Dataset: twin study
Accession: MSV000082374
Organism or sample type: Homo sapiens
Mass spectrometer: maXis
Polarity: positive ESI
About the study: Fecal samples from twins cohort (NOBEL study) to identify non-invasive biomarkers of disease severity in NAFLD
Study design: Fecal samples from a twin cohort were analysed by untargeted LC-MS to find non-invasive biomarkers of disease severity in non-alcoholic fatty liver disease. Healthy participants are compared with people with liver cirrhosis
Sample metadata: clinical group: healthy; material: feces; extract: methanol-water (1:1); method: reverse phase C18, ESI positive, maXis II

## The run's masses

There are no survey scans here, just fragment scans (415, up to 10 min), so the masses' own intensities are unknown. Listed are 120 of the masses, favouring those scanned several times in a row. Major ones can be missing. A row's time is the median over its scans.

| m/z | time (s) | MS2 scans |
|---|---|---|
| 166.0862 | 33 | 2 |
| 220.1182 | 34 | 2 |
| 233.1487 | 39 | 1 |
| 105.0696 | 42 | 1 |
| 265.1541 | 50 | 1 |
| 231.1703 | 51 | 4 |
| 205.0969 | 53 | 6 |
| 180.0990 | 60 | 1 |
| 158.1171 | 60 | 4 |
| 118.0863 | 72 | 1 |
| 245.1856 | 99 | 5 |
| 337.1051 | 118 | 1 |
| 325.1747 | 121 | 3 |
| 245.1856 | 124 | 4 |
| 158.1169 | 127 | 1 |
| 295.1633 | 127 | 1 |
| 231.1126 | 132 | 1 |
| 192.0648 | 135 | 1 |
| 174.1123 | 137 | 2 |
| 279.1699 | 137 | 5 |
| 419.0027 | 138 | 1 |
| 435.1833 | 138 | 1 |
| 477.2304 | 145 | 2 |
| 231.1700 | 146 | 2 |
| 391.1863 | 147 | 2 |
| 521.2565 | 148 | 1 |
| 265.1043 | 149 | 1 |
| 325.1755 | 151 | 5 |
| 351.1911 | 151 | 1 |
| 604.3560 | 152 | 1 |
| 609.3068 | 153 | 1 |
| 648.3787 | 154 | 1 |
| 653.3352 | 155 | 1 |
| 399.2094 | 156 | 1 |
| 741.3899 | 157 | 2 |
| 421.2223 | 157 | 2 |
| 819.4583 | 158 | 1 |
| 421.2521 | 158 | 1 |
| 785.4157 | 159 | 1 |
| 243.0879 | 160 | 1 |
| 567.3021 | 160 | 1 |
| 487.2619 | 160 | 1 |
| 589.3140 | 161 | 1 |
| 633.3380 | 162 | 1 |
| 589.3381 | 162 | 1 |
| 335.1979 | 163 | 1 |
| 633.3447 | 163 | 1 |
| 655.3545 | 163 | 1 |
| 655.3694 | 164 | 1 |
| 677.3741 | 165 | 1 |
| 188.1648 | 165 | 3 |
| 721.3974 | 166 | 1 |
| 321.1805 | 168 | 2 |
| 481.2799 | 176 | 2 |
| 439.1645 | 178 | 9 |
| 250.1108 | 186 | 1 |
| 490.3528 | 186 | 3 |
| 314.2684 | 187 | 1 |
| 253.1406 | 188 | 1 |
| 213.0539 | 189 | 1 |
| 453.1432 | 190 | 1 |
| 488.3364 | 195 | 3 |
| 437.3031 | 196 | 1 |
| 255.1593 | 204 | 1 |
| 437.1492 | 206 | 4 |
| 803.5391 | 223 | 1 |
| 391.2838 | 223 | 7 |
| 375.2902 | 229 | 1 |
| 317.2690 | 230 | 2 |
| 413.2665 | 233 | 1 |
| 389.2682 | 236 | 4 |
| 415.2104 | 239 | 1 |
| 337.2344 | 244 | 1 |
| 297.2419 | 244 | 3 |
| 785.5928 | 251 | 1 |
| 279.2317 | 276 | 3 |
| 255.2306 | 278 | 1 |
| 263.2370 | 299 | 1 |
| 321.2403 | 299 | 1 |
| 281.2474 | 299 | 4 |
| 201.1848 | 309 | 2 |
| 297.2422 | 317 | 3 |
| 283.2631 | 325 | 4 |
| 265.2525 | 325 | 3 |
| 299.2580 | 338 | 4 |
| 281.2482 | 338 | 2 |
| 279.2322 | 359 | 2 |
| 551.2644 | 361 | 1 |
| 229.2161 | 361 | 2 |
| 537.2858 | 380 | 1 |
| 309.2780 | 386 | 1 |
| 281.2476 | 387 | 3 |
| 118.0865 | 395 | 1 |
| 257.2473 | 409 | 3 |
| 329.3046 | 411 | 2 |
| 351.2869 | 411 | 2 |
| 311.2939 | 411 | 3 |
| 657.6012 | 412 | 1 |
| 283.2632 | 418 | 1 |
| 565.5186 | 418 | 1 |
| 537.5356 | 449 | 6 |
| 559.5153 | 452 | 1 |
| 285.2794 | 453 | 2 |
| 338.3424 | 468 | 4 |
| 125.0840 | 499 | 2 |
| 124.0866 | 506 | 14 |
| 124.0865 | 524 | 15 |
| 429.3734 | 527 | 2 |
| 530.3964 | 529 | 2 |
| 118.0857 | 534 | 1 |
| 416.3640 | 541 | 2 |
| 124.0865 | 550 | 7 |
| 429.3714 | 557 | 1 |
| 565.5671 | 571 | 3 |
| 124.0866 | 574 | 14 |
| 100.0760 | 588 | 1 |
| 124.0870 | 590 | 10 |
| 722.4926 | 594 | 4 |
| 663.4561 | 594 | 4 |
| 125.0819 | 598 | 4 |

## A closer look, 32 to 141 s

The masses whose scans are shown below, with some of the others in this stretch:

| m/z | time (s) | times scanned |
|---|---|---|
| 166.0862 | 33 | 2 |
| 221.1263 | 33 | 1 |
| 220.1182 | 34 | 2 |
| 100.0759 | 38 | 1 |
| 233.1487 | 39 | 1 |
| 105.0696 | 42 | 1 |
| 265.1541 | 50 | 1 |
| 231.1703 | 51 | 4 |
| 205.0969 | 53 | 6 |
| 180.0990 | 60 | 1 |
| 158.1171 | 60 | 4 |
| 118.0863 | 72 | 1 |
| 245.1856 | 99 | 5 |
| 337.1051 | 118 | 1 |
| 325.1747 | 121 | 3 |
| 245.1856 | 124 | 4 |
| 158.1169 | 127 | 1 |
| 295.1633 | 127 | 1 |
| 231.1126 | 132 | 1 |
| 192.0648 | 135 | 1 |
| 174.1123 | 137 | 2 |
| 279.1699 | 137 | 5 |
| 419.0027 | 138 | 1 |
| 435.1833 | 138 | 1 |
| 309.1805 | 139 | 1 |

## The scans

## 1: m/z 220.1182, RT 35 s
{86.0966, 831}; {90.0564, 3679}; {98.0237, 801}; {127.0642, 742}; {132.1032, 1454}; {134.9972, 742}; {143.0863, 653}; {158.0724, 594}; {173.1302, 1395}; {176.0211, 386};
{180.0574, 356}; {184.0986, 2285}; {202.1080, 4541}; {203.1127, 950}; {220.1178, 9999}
C9H18NO5+; most likely C9H17NO5 as [M+H]+. No structure assigned.

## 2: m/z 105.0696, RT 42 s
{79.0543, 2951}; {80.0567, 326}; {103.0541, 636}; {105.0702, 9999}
Tentative composition C8H9+.
Chance of each structure for C8H10O [M+H-H2O]+: 0.24 1-Phenylethanol, CC(O)c1ccccc1; 0.11 1-ethenylcyclohexa-2,4-dien-1-ol, C=CC1(O)C=CC=CC1; 0.04 4-Methylbenzyl alcohol, Cc1ccc(CO)cc1; 0.04 3-methylbenzyl alcohol, Cc1cccc(CO)c1; 0.03 2-Methylbenzyl alcohol, Cc1ccccc1CO; 0.54 not listed
Annotated peaks: 105.0702 precursor; 79.0543 C6H7+ (C2H2 lost)

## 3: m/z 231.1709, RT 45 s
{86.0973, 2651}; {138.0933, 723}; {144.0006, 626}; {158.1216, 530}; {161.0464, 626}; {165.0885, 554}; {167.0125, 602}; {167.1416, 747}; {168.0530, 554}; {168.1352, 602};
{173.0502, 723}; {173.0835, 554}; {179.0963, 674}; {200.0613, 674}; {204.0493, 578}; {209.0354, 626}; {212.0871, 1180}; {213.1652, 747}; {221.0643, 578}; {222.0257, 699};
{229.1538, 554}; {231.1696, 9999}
The ion is C11H23N2O3+. This scan alone may not settle the call.

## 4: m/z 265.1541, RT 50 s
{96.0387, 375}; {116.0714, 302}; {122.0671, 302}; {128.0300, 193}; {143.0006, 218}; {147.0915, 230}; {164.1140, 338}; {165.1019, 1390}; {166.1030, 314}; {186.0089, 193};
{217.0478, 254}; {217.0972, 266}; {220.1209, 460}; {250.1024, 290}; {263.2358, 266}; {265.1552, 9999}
Tentative composition C14H21N2O3+.
Annotated peaks: 265.1552 precursor; 220.1209 C12H16N2O2+•; 217.0972 C12H13N2O2+; 165.1019 C9H13N2O+ (C5H8O2 lost); 147.0915 C9H11N2+ (C5H10O3 lost)

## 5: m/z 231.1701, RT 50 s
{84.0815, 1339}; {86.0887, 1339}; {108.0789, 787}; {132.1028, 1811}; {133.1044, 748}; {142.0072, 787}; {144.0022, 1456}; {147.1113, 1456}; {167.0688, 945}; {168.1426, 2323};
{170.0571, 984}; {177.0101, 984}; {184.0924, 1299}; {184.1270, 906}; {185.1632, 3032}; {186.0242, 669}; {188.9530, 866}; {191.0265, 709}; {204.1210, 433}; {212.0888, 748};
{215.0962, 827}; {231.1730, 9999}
Neutral losses: CH2O2 to 185.1632. Fragments with one fitting formula: 147.1113 C6H15N2O2+, 84.0815 C5H10N+. No formula scored well. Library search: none.

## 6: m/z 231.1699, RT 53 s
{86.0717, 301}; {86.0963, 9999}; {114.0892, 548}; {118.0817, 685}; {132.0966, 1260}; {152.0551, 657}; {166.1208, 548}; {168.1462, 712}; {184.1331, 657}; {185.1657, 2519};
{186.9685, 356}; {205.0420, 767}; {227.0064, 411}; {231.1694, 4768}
C11H23N2O3+; most likely C11H22N2O3 as [M+H]+. No structure assigned. Class: Carboxylic acids and derivatives. This scan alone may not settle the call.
Chance of each structure for C11H22N2O3 [M+H]+: 0.23 Valylleucine, CC(C)CC(NC(=O)C(N)C(C)C)C(=O)O; 0.15 ValylIsoleucine, CCC(C)C(NC(=O)C(N)C(C)C)C(=O)O; 0.62 not listed
Annotated peaks: 231.1694 precursor; 184.1331 C10H18NO2+ (CH5NO lost); 86.0963 C5H12N+ (C6H11NO3 lost)

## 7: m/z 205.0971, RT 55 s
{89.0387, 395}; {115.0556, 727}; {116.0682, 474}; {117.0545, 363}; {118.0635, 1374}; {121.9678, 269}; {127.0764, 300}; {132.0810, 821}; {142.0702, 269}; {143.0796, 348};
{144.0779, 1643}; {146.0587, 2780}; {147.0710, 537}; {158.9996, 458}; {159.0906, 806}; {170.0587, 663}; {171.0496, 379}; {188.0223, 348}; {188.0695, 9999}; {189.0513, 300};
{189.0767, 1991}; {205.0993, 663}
Likely Tryptophan, NC(Cc1c[nH]c2ccccc12)C(=O)O (C11H12N2O2, [M+H]+). Class: Indoles and derivatives.
Chance of each structure for C11H12N2O2 [M+H]+: 0.82 Tryptophan, NC(Cc1c[nH]c2ccccc12)C(=O)O; 0.18 not listed
Annotated peaks: 189.0767 C11H11NO2+•; 188.0695 C11H10NO2+ (NH3 lost); 170.0587 C11H8NO+ (H2O + NH3 lost); 159.0906 C10H11N2+ tryptophan immonium; 146.0587 C9H8NO+ (C2H5NO lost); 132.0810 C9H10N+ (piece *Cc1c[nH]c2ccccc12)

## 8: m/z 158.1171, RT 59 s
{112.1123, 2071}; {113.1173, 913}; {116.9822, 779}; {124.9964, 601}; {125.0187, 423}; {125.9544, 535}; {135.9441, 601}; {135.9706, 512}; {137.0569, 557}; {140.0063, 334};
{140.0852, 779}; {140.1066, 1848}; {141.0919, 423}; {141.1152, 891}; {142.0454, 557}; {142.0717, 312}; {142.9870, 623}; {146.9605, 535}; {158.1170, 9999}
The ion is C8H16NO2+.

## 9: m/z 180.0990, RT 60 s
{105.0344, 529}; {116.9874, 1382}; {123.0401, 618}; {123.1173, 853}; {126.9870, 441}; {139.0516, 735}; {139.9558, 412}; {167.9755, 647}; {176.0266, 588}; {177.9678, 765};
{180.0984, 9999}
Tentative composition C8H15NNaO2+. This scan alone may not settle the call.

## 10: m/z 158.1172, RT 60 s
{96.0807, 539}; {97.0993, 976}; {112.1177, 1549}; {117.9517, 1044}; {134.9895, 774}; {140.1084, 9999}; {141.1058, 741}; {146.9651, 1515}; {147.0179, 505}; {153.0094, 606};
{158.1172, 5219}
Tentative composition C8H16NO2+.

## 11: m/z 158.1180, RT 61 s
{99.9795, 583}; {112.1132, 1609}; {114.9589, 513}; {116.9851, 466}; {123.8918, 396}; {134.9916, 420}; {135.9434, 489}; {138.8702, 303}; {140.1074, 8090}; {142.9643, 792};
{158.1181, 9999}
C8H16NO2+; most likely C8H15NO2 as [M+H]+. No structure assigned.
Chance of each structure for C8H15NO2 [M+H]+: 0.17 3-ethyl-3-hydroxy-1,4-dimethylpyrrolidin-2-one, CCC1(O)C(=O)N(C)CC1C; 0.03 4-hydroxy-1,3,3,4-tetramethylpyrrolidin-2-one, CN1CC(C)(O)C(C)(C)C1=O; 0.80 not listed
Annotated peaks: 158.1181 precursor; 140.1074 C8H14NO+ (H2O lost)

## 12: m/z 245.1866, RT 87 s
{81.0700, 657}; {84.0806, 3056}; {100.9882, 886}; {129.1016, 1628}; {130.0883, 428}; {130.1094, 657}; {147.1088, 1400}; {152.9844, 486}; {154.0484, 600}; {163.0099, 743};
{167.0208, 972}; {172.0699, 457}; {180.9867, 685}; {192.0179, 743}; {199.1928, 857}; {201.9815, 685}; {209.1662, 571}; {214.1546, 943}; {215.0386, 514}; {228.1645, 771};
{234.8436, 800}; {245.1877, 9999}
Fragments with one fitting formula: 84.0806 C5H10N+, 81.0700 C6H9+. No formula scored well. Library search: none.

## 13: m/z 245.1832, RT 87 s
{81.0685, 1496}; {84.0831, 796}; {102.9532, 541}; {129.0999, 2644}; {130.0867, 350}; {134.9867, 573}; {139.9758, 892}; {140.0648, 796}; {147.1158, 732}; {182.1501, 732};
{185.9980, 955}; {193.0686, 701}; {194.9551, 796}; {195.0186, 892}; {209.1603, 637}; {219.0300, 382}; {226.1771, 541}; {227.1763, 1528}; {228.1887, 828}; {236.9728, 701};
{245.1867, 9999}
No formula scored well. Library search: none.

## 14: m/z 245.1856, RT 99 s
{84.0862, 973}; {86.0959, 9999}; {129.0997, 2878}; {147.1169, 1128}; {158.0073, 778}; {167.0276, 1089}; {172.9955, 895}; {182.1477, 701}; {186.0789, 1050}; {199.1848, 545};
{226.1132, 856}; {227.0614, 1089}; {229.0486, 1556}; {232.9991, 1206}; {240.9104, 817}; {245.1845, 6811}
C12H25N2O3+; most likely C12H24N2O3 as [M+H]+. No structure assigned. Class: Carboxylic acids and derivatives.
Chance of each structure for C12H24N2O3 [M+H]+: 0.13 Leucylleucine, CC(C)CC(N)C(=O)NC(CC(C)C)C(=O)O; 0.08 H-Leu-Ile-OH, CCC(C)C(NC(=O)C(N)CC(C)C)C(=O)O; 0.79 not listed
Annotated peaks: 245.1845 precursor; 147.1169 C11H15+; 86.0959 C5H12N+ (C7H13NO3 lost)

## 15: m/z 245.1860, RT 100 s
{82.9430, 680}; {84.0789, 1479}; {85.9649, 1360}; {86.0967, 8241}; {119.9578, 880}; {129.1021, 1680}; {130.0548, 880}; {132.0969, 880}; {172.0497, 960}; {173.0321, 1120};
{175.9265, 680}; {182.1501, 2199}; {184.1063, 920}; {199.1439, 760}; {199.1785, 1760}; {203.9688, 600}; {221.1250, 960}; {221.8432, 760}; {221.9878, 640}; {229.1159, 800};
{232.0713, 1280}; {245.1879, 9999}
Fragments with one fitting formula: 129.1021 C6H13N2O+, 86.0967 C5H12N+. Ranked ion formulas (unconfirmed): C12H25N2O3+ 0.49. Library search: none.

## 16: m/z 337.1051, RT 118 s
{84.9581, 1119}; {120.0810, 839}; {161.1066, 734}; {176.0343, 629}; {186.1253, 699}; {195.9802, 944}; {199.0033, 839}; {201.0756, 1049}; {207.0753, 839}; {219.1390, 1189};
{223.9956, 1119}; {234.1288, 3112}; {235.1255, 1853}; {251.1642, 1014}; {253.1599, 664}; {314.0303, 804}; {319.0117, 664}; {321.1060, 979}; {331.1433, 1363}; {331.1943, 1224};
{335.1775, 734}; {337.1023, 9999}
Fragments with one fitting formula: 161.1066 C10H13N2+, 120.0810 C8H10N+. No formula scored well. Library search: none.

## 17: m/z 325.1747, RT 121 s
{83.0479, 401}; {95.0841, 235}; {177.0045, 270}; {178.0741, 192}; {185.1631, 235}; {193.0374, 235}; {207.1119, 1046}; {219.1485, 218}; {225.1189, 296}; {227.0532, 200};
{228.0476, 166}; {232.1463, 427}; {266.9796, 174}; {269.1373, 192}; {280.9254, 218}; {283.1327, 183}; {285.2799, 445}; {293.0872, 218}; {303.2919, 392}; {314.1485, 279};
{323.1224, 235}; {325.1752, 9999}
Tentative composition C16H25N2O5+. This scan alone may not settle the call.

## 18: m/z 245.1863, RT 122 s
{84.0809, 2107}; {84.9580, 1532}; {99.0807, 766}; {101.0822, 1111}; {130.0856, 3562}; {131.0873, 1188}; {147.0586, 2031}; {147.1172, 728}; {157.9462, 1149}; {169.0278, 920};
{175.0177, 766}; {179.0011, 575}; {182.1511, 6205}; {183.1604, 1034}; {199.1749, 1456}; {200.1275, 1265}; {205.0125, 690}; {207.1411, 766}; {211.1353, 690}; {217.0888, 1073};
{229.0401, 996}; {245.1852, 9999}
Tentative composition C12H25N2O3+.

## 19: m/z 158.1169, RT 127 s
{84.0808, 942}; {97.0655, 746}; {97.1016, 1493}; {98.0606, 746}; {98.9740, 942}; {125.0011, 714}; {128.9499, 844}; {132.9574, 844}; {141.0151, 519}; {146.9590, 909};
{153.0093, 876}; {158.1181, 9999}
Tentative composition C8H16NO2+.

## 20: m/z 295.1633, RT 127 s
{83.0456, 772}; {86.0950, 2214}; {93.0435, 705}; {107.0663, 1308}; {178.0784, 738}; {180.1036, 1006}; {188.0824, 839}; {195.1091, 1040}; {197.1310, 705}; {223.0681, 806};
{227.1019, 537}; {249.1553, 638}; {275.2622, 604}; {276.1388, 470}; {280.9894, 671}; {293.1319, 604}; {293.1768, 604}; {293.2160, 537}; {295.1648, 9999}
The ion is C15H23N2O4+. This scan alone may not settle the call.

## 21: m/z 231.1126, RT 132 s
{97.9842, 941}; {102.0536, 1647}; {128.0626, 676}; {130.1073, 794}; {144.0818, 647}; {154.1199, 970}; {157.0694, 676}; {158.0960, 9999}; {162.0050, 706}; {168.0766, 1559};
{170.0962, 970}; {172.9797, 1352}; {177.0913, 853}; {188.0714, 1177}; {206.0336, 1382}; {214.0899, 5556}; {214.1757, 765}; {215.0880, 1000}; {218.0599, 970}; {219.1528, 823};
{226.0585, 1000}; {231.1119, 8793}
C13H15N2O2+; most likely C13H14N2O2 as [M+H]+. No structure assigned.
Chance of each structure for C13H14N2O2 [M+H]+: 0.38 Tetrahydroharman-3-carboxylic acid, CC1NC(C(=O)O)Cc2c1[nH]c1ccccc21; 0.04 CC1Cc2c([nH]c3ccccc23)C(C(=O)O)N1; 0.58 not listed
Annotated peaks: 231.1119 precursor; 177.0913 C11H13O2+ (C2H2N2 lost); 170.0962 C12H12N+ (CH3NO2 lost); 158.0960 C11H12N+ (C2H3NO2 lost); 102.0536 C4H8NO2+ (C9H7N lost)

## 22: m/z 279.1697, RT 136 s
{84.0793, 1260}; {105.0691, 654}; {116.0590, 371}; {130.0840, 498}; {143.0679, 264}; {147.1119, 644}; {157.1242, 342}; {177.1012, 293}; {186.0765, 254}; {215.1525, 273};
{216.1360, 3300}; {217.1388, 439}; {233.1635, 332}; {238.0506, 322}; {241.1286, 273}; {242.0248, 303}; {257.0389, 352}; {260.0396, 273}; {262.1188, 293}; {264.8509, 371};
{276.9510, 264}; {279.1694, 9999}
Tentative composition C15H23N2O3+. This scan alone may not settle the call.

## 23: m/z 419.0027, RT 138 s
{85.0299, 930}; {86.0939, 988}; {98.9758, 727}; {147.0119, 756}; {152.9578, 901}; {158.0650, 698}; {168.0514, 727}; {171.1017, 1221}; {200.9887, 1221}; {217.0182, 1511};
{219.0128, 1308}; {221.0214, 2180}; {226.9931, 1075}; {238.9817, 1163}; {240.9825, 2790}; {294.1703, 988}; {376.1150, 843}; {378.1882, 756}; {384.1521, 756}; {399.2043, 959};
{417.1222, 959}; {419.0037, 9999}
Tentative composition C12H19Cl3NaO8+.

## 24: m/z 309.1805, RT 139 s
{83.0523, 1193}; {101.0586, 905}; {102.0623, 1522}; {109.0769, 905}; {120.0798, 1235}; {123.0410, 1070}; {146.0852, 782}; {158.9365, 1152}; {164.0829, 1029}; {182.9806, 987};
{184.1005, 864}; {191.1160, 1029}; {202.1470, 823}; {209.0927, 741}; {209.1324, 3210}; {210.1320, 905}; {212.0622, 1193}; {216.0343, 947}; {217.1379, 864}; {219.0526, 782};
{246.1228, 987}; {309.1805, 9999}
Tentative composition C16H25N2O4+.

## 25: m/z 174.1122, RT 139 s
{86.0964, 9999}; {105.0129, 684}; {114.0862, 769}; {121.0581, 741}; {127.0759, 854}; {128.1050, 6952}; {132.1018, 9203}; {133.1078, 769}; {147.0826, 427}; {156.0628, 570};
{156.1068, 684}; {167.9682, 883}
C8H16NO3+; most likely C8H15NO3 as [M+H]+. No structure assigned. Class: Carboxylic acids and derivatives. This scan alone may not settle the call.
Chance of each structure for C8H15NO3 [M+H]+: 0.19 N-acetyl-l-leucine, CC(=O)NC(CC(C)C)C(=O)O; 0.04 N-Acetyl-allo-isoleucine, CCC(C)C(NC(C)=O)C(=O)O; 0.77 not listed
Annotated peaks: 132.1018 C6H14NO2+ (C2H2O lost); 127.0759 C7H11O2+ (CH5NO lost); 86.0964 C5H12N+ (C3H4O3 lost)

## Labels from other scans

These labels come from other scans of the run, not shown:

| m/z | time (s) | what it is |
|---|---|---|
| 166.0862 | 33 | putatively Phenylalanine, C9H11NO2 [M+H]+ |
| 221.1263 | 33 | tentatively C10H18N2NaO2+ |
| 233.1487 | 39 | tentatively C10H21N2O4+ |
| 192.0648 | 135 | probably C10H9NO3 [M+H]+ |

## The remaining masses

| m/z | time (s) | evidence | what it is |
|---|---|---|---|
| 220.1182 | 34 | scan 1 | probably C9H17NO5 [M+H]+ |
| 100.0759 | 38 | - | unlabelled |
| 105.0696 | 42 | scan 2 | tentatively C8H9+ |
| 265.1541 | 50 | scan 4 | tentatively C14H21N2O3+ |
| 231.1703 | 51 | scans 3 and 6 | probably C11H22N2O3 [M+H]+ |
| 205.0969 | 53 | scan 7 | likely Tryptophan, C11H12N2O2 [M+H]+ |
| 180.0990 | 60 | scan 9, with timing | probably [M+Na]+ of the molecule that gives 158.1171 (C8H15NO2) |
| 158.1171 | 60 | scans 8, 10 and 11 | probably C8H15NO2 [M+H]+ |
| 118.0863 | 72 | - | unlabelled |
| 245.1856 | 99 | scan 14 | probably C12H24N2O3 [M+H]+ |
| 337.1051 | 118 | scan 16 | unlabelled |
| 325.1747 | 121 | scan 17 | tentatively C16H25N2O5+ |
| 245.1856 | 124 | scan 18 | tentatively C12H25N2O3+ |
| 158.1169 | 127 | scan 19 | tentatively C8H16NO2+ |
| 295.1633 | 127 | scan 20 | probably C15H23N2O4+ |
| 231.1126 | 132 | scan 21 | probably C13H14N2O2 [M+H]+ |
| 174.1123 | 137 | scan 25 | probably C8H15NO3 [M+H]+ |
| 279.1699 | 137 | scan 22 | tentatively C15H23N2O3+ |
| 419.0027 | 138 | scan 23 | tentatively C12H19Cl3NaO8+ |
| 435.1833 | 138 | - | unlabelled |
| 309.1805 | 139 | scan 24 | tentatively C16H25N2O4+ |

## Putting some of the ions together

- At 60 s, 2 masses probably come from one molecule, C8H15NO2: 158.1171 [M+H]+ and 180.0990 [M+Na]+.